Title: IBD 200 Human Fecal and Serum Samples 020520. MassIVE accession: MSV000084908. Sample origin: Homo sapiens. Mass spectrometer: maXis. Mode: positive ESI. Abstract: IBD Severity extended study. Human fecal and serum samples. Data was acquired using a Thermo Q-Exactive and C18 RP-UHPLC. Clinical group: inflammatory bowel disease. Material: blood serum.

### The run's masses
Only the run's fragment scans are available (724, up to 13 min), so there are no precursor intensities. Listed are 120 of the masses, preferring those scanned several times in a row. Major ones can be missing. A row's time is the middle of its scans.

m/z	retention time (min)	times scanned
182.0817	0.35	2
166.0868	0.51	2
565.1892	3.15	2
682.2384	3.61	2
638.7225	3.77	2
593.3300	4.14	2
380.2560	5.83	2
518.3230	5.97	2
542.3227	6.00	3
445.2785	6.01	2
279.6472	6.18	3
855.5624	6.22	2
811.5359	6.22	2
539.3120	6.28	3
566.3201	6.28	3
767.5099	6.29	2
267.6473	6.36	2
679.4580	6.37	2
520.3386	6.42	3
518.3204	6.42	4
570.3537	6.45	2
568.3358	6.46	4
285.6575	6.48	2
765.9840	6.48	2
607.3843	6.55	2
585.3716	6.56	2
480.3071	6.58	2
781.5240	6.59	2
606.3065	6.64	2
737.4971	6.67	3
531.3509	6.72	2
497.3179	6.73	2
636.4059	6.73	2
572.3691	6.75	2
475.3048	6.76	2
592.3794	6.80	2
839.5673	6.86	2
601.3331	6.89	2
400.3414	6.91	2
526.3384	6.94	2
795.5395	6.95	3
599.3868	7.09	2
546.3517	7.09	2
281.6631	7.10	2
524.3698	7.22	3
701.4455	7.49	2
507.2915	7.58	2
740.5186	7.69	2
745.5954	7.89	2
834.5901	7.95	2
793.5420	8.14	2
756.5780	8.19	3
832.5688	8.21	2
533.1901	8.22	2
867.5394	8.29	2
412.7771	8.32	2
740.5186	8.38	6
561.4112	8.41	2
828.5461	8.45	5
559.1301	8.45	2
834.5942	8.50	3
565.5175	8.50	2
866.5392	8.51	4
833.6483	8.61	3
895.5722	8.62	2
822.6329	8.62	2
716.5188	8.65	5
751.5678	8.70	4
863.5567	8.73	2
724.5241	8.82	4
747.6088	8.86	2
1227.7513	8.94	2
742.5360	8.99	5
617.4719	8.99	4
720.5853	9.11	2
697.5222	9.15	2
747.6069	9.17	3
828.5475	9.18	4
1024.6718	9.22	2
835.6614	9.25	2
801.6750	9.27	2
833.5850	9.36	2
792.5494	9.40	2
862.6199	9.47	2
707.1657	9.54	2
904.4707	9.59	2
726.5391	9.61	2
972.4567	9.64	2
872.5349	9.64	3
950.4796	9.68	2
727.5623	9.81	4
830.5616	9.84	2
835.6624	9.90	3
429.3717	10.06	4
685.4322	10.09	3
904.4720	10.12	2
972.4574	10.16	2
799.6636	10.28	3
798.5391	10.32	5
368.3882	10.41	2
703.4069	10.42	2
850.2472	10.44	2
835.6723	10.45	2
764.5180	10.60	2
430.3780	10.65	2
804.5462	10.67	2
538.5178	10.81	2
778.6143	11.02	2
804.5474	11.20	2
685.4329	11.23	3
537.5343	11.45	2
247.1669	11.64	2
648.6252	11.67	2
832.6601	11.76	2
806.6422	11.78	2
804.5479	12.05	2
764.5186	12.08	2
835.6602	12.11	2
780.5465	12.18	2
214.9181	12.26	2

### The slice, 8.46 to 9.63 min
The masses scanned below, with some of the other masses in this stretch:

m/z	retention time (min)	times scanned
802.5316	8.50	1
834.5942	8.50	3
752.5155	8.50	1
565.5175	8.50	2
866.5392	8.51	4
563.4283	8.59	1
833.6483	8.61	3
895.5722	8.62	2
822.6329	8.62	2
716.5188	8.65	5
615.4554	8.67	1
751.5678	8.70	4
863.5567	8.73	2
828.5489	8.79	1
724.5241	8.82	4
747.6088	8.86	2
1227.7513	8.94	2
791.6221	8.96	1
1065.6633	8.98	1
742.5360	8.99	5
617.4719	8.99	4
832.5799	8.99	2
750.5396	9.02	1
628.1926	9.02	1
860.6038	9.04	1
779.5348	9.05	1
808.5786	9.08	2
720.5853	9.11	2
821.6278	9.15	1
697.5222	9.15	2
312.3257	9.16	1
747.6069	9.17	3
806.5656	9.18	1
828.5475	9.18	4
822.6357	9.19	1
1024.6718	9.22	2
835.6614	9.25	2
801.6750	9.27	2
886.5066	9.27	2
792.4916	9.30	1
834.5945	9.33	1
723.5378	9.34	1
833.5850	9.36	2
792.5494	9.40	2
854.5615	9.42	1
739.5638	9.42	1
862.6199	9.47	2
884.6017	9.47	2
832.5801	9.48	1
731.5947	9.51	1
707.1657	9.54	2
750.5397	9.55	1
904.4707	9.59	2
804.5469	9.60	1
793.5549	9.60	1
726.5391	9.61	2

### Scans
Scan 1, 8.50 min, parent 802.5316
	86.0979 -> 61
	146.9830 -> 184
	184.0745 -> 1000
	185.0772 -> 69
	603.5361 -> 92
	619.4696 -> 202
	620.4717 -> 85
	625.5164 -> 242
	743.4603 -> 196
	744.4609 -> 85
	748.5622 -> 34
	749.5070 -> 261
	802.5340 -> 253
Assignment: Ion formula probably C44H78NNaO8P+. (p = 0.74).
Annotated peaks: 802.5340: precursor; 146.9830: C2H5NaO4P+; 86.0979: C5H12N+

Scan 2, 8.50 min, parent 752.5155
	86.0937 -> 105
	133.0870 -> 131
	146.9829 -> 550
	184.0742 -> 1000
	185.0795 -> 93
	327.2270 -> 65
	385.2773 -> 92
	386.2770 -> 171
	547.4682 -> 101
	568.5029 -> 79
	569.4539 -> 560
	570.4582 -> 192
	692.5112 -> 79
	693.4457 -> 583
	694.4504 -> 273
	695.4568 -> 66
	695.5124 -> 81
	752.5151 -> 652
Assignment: No formula scored well. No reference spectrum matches.

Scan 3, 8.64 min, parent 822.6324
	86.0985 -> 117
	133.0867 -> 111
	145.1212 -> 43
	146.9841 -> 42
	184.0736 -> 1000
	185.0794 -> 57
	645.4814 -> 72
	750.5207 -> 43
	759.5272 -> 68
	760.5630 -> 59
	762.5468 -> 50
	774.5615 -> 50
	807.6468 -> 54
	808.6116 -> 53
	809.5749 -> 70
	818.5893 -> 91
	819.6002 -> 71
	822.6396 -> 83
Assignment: Ion formula probably C48H89NO7P+. (p = 0.88)

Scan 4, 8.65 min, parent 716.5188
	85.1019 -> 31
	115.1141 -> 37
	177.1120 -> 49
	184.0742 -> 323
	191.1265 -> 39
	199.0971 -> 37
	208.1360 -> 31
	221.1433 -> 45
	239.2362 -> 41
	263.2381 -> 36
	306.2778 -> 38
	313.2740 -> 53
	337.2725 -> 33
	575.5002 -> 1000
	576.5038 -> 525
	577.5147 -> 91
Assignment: Ion formula C39H75NO8P+; adduct and structure open. (p = 1.00).
Annotated peaks: 576.5038: C36H66NO4+

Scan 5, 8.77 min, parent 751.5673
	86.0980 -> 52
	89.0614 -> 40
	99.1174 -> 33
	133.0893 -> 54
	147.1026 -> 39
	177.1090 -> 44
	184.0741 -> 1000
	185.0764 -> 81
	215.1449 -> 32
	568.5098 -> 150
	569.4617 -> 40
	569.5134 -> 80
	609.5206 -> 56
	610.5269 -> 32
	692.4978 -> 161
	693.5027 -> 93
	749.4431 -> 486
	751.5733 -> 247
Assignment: Ion formula probably C41H81N2NaO6P+. A better scan would help confirm this. (p = 0.70).
Annotated peaks: 751.5733: precursor; 693.5027: C37H71N2NaO6P+; 568.5098: C36H67NNaO2+; 86.0980: C5H12N+

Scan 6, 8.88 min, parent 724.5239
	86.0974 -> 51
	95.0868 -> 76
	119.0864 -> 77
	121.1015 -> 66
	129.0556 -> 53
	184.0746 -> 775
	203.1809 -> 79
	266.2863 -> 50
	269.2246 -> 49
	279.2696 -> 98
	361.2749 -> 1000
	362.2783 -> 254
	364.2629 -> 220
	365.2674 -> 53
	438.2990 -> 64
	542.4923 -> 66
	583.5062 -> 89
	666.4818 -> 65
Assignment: Ion formula C41H75NO7P+; adduct and structure open. (p = 0.99).
Annotated peaks: 438.2990: C21H45NO6P+; 364.2629: C18H39NO4P+; 361.2749: C23H37O3+; 279.2696: C19H35O+; 266.2863: C18H36N+; 203.1809: C15H23+; 129.0556: C6H9O3+; 121.1015: C9H13+; 119.0864: C9H11+; 95.0868: C7H11+; 86.0974: C5H12N+

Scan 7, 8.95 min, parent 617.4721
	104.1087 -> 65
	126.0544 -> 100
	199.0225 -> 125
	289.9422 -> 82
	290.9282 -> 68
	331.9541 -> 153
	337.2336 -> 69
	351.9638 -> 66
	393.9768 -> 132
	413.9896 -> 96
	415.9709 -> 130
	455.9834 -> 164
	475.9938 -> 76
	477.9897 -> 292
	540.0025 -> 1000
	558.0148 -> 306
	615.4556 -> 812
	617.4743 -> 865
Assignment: Low-mass fragments fit 104.1087 C5H14NO+. No formula scored well. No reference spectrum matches.

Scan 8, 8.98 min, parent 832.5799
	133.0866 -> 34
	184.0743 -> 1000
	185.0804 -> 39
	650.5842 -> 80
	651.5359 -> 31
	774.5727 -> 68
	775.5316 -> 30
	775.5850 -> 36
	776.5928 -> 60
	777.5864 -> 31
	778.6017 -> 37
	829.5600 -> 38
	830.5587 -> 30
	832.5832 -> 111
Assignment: Lipid: PC 40:7 (C48H82NO8P, [M+H]+). Sum composition; the individual chains are not resolved.

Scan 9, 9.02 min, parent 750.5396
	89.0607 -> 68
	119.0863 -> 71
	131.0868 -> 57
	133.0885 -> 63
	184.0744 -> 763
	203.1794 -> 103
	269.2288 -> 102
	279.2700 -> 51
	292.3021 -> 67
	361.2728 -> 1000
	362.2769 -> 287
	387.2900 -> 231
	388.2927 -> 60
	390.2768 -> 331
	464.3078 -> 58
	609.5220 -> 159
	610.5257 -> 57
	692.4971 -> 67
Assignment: Ion formula C43H77NO7P+; adduct and structure open.

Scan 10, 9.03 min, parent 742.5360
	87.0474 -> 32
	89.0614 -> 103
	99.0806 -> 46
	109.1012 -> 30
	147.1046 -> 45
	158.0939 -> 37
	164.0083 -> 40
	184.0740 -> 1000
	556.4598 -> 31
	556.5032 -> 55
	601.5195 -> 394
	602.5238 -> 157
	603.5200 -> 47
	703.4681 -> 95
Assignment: Ion formula C41H77NO8P+; adduct and structure open. (p = 0.99).
Annotated peaks: 99.0806: C6H11O+

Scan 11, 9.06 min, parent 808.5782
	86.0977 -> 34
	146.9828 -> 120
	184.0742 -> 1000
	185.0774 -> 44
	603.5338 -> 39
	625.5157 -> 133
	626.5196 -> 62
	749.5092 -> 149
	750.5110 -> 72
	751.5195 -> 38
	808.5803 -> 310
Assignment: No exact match. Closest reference: PC 36:1 ([M+Na]+ 810.5983), shifted by -2.0157 (-H2). Formula C44H84NO8P, [M+Na]+. The formula is firmer than the structure.
Annotated peaks: 146.9828: C2H5NaO4P+

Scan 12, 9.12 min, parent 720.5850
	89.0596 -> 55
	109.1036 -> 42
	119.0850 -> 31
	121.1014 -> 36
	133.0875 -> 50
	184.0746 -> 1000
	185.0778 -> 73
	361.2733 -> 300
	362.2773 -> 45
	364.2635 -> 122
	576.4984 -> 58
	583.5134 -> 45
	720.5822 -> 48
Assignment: Level 3: PC O-32:0 | C40H82NO7P | [M+H]+. Only the total of carbons and double bonds is known.
Annotated peaks: 583.5134: C39H67O3+; 364.2635: C18H39NO4P+

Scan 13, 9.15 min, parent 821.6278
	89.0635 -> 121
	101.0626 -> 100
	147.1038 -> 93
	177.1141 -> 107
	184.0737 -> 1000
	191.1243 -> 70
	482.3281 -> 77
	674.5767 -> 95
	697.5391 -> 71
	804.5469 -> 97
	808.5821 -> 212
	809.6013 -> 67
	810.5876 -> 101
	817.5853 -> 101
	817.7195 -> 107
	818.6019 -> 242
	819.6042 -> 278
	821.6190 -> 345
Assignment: Low-mass fragments fit 147.1038 C7H15O3+. No formula scored well. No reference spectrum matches.

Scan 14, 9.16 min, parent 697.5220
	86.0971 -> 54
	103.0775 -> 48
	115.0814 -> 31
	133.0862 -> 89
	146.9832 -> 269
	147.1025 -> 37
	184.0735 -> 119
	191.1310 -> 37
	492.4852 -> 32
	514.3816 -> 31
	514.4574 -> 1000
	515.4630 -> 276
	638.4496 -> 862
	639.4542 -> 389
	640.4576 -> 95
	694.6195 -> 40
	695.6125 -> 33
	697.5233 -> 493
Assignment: Likely formula C37H75N2O6P ([M+Na]+, ion C37H75N2NaO6P+). (p = 0.96).
Annotated peaks: 146.9832: C2H5NaO4P+; 86.0971: C5H12N+

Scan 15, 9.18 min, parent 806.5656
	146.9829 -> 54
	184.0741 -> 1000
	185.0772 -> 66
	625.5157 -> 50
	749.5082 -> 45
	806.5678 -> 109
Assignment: Likely formula C46H80NO8P ([M+H]+, ion C46H81NO8P+). (p = 0.93)

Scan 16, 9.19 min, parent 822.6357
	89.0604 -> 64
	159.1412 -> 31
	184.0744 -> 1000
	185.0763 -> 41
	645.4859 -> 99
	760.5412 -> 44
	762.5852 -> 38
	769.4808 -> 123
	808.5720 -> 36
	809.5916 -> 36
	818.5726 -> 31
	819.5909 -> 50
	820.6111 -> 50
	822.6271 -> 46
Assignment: Likely the lipid PC O-40:5 (C48H88NO7P, [M+H]+). (p = 0.79)

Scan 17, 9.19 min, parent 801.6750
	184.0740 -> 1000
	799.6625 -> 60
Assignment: Tentatively the lipid SM 41:2;O2 (C46H91N2O6P, [M+H]+). The selected precursor is its M+2 isotope peak. (p = 0.69)

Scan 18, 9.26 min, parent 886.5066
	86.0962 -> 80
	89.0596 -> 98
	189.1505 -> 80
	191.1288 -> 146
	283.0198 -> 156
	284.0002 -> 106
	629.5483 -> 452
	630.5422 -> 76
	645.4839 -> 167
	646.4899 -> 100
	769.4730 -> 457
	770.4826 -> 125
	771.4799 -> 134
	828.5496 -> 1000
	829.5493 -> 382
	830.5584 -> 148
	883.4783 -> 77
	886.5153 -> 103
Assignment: Low-mass fragments fit 89.0596 C4H9O2+, 86.0962 C5H12N+. No formula scored well. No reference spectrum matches.

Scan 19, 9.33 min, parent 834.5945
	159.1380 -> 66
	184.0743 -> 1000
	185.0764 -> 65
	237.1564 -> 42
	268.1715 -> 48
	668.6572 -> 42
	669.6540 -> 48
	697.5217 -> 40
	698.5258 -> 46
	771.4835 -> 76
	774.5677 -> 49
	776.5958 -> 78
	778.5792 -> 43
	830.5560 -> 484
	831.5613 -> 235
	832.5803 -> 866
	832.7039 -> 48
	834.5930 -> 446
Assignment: phosphatidylcholine; PC 40:6; C48H84NO8P; [M+H]+.
Annotated peaks: 778.5792: C45H81NO7P+; 268.1715: C18H22NO+

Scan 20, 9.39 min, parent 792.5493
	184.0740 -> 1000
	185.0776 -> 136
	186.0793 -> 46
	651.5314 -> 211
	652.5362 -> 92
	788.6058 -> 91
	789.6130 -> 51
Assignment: Ion formula probably C45H79NO8P+. A better scan would help confirm this. (p = 0.89)

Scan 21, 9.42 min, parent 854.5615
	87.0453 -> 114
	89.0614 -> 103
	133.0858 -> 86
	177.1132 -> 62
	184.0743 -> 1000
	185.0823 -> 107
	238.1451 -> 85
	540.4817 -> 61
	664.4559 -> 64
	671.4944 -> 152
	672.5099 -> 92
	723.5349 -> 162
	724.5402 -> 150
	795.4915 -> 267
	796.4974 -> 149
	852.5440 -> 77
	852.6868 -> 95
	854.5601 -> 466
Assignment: Ion formula probably C48H82NNaO8P+. A better scan would help confirm this. (p = 0.70).
Annotated peaks: 796.4974: C44H72NNaO8P+; 664.4559: C39H64NNaO4P+; 185.0823: C9H13O4+; 87.0453: C4H7O2+

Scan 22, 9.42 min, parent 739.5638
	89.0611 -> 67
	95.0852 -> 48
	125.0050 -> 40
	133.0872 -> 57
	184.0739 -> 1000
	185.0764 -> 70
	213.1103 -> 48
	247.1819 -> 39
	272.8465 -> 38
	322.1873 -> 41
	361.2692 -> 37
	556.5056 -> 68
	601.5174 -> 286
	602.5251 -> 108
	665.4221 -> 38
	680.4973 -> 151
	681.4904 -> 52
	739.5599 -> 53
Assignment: Mass differences fit C3H9N to 680.4973. Low-mass fragments fit 89.0611 C4H9O2+. No formula scored well. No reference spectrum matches.

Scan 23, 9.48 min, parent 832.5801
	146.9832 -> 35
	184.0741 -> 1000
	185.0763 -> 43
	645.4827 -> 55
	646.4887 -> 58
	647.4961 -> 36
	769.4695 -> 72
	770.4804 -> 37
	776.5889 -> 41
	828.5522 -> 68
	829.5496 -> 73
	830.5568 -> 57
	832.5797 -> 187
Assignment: Likely formula C48H82NO8P ([M+H]+, ion C48H83NO8P+). (p = 0.94).
Annotated peaks: 646.4887: C35H69NO7P+

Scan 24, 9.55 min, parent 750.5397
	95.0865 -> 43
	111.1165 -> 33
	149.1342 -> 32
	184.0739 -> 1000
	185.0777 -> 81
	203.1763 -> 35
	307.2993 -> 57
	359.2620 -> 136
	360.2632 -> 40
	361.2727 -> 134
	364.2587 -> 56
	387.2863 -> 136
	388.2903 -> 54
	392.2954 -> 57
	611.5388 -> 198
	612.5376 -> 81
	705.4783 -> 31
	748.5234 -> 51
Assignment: Ion formula C43H77NO7P+; adduct and structure open. (p = 1.00).
Annotated peaks: 392.2954: C20H43NO4P+; 359.2620: C23H35O3+; 95.0865: C7H11+

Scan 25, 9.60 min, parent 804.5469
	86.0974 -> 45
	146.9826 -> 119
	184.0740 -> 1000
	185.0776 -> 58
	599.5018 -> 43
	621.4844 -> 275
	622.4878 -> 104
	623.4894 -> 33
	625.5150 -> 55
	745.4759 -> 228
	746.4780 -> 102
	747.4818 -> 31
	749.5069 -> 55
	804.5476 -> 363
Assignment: Ion formula C44H80NNaO8P+; adduct and structure open. (p = 0.98).
Annotated peaks: 146.9826: C2H5NaO4P+; 86.0974: C5H12N+

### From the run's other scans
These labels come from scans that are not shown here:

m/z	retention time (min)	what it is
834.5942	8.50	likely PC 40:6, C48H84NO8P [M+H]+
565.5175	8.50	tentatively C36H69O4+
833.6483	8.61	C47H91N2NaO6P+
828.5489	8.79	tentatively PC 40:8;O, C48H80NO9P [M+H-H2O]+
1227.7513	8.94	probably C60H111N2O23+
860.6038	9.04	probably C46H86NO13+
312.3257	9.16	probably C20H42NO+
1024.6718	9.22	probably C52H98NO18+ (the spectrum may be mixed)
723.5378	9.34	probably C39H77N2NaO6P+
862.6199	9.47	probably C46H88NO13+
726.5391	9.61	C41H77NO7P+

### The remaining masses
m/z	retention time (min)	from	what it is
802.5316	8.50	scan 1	tentatively C44H78NNaO8P+
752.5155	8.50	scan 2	not assigned
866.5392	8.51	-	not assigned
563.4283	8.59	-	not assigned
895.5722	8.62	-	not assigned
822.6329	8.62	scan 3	tentatively C48H89NO7P+
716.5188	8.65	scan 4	C39H75NO8P+
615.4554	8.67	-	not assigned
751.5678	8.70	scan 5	tentatively C41H81N2NaO6P+
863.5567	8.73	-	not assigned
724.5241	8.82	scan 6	C41H75NO7P+
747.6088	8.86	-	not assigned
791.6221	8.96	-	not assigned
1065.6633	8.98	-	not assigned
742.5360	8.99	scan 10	C41H77NO8P+
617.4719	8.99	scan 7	not assigned
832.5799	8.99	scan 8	PC 40:7, C48H82NO8P [M+H]+
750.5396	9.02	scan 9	probably C43H77NO7P+
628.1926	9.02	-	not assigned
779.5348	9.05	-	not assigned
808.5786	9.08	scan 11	probably C44H84NO8P [M+Na]+
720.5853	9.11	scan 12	PC O-32:0, C40H82NO7P [M+H]+
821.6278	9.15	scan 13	not assigned
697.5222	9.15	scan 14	probably C37H75N2O6P [M+Na]+
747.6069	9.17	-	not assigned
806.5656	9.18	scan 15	probably C46H80NO8P [M+H]+
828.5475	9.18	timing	probably [M+Na]+ of the molecule that gives 806.5656 (C46H80NO8P)
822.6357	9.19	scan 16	likely PC O-40:5, C48H88NO7P [M+H]+
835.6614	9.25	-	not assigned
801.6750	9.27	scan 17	perhaps an isotope peak of C46H92N2O6P+
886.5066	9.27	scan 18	not assigned
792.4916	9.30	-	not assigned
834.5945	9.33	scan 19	PC 40:6, C48H84NO8P [M+H]+
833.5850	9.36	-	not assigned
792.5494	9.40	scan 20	tentatively C45H79NO8P+
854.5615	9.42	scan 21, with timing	probably [M+Na]+ of the molecule that gives 832.5801 (C48H82NO8P)
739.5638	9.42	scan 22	not assigned
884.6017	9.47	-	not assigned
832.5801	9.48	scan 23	probably C48H82NO8P [M+H]+
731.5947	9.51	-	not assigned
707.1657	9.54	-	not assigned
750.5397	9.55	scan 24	C43H77NO7P+
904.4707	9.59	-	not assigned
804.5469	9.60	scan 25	C44H80NNaO8P+
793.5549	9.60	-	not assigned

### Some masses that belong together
- At 9.18 min, 2 masses probably come from one molecule, C46H80NO8P: 806.5656 [M+H]+ and 828.5475 [M+Na]+.
- At 9.48 min, 2 masses probably come from one molecule, C48H82NO8P: 832.5801 [M+H]+ and 854.5615 [M+Na]+.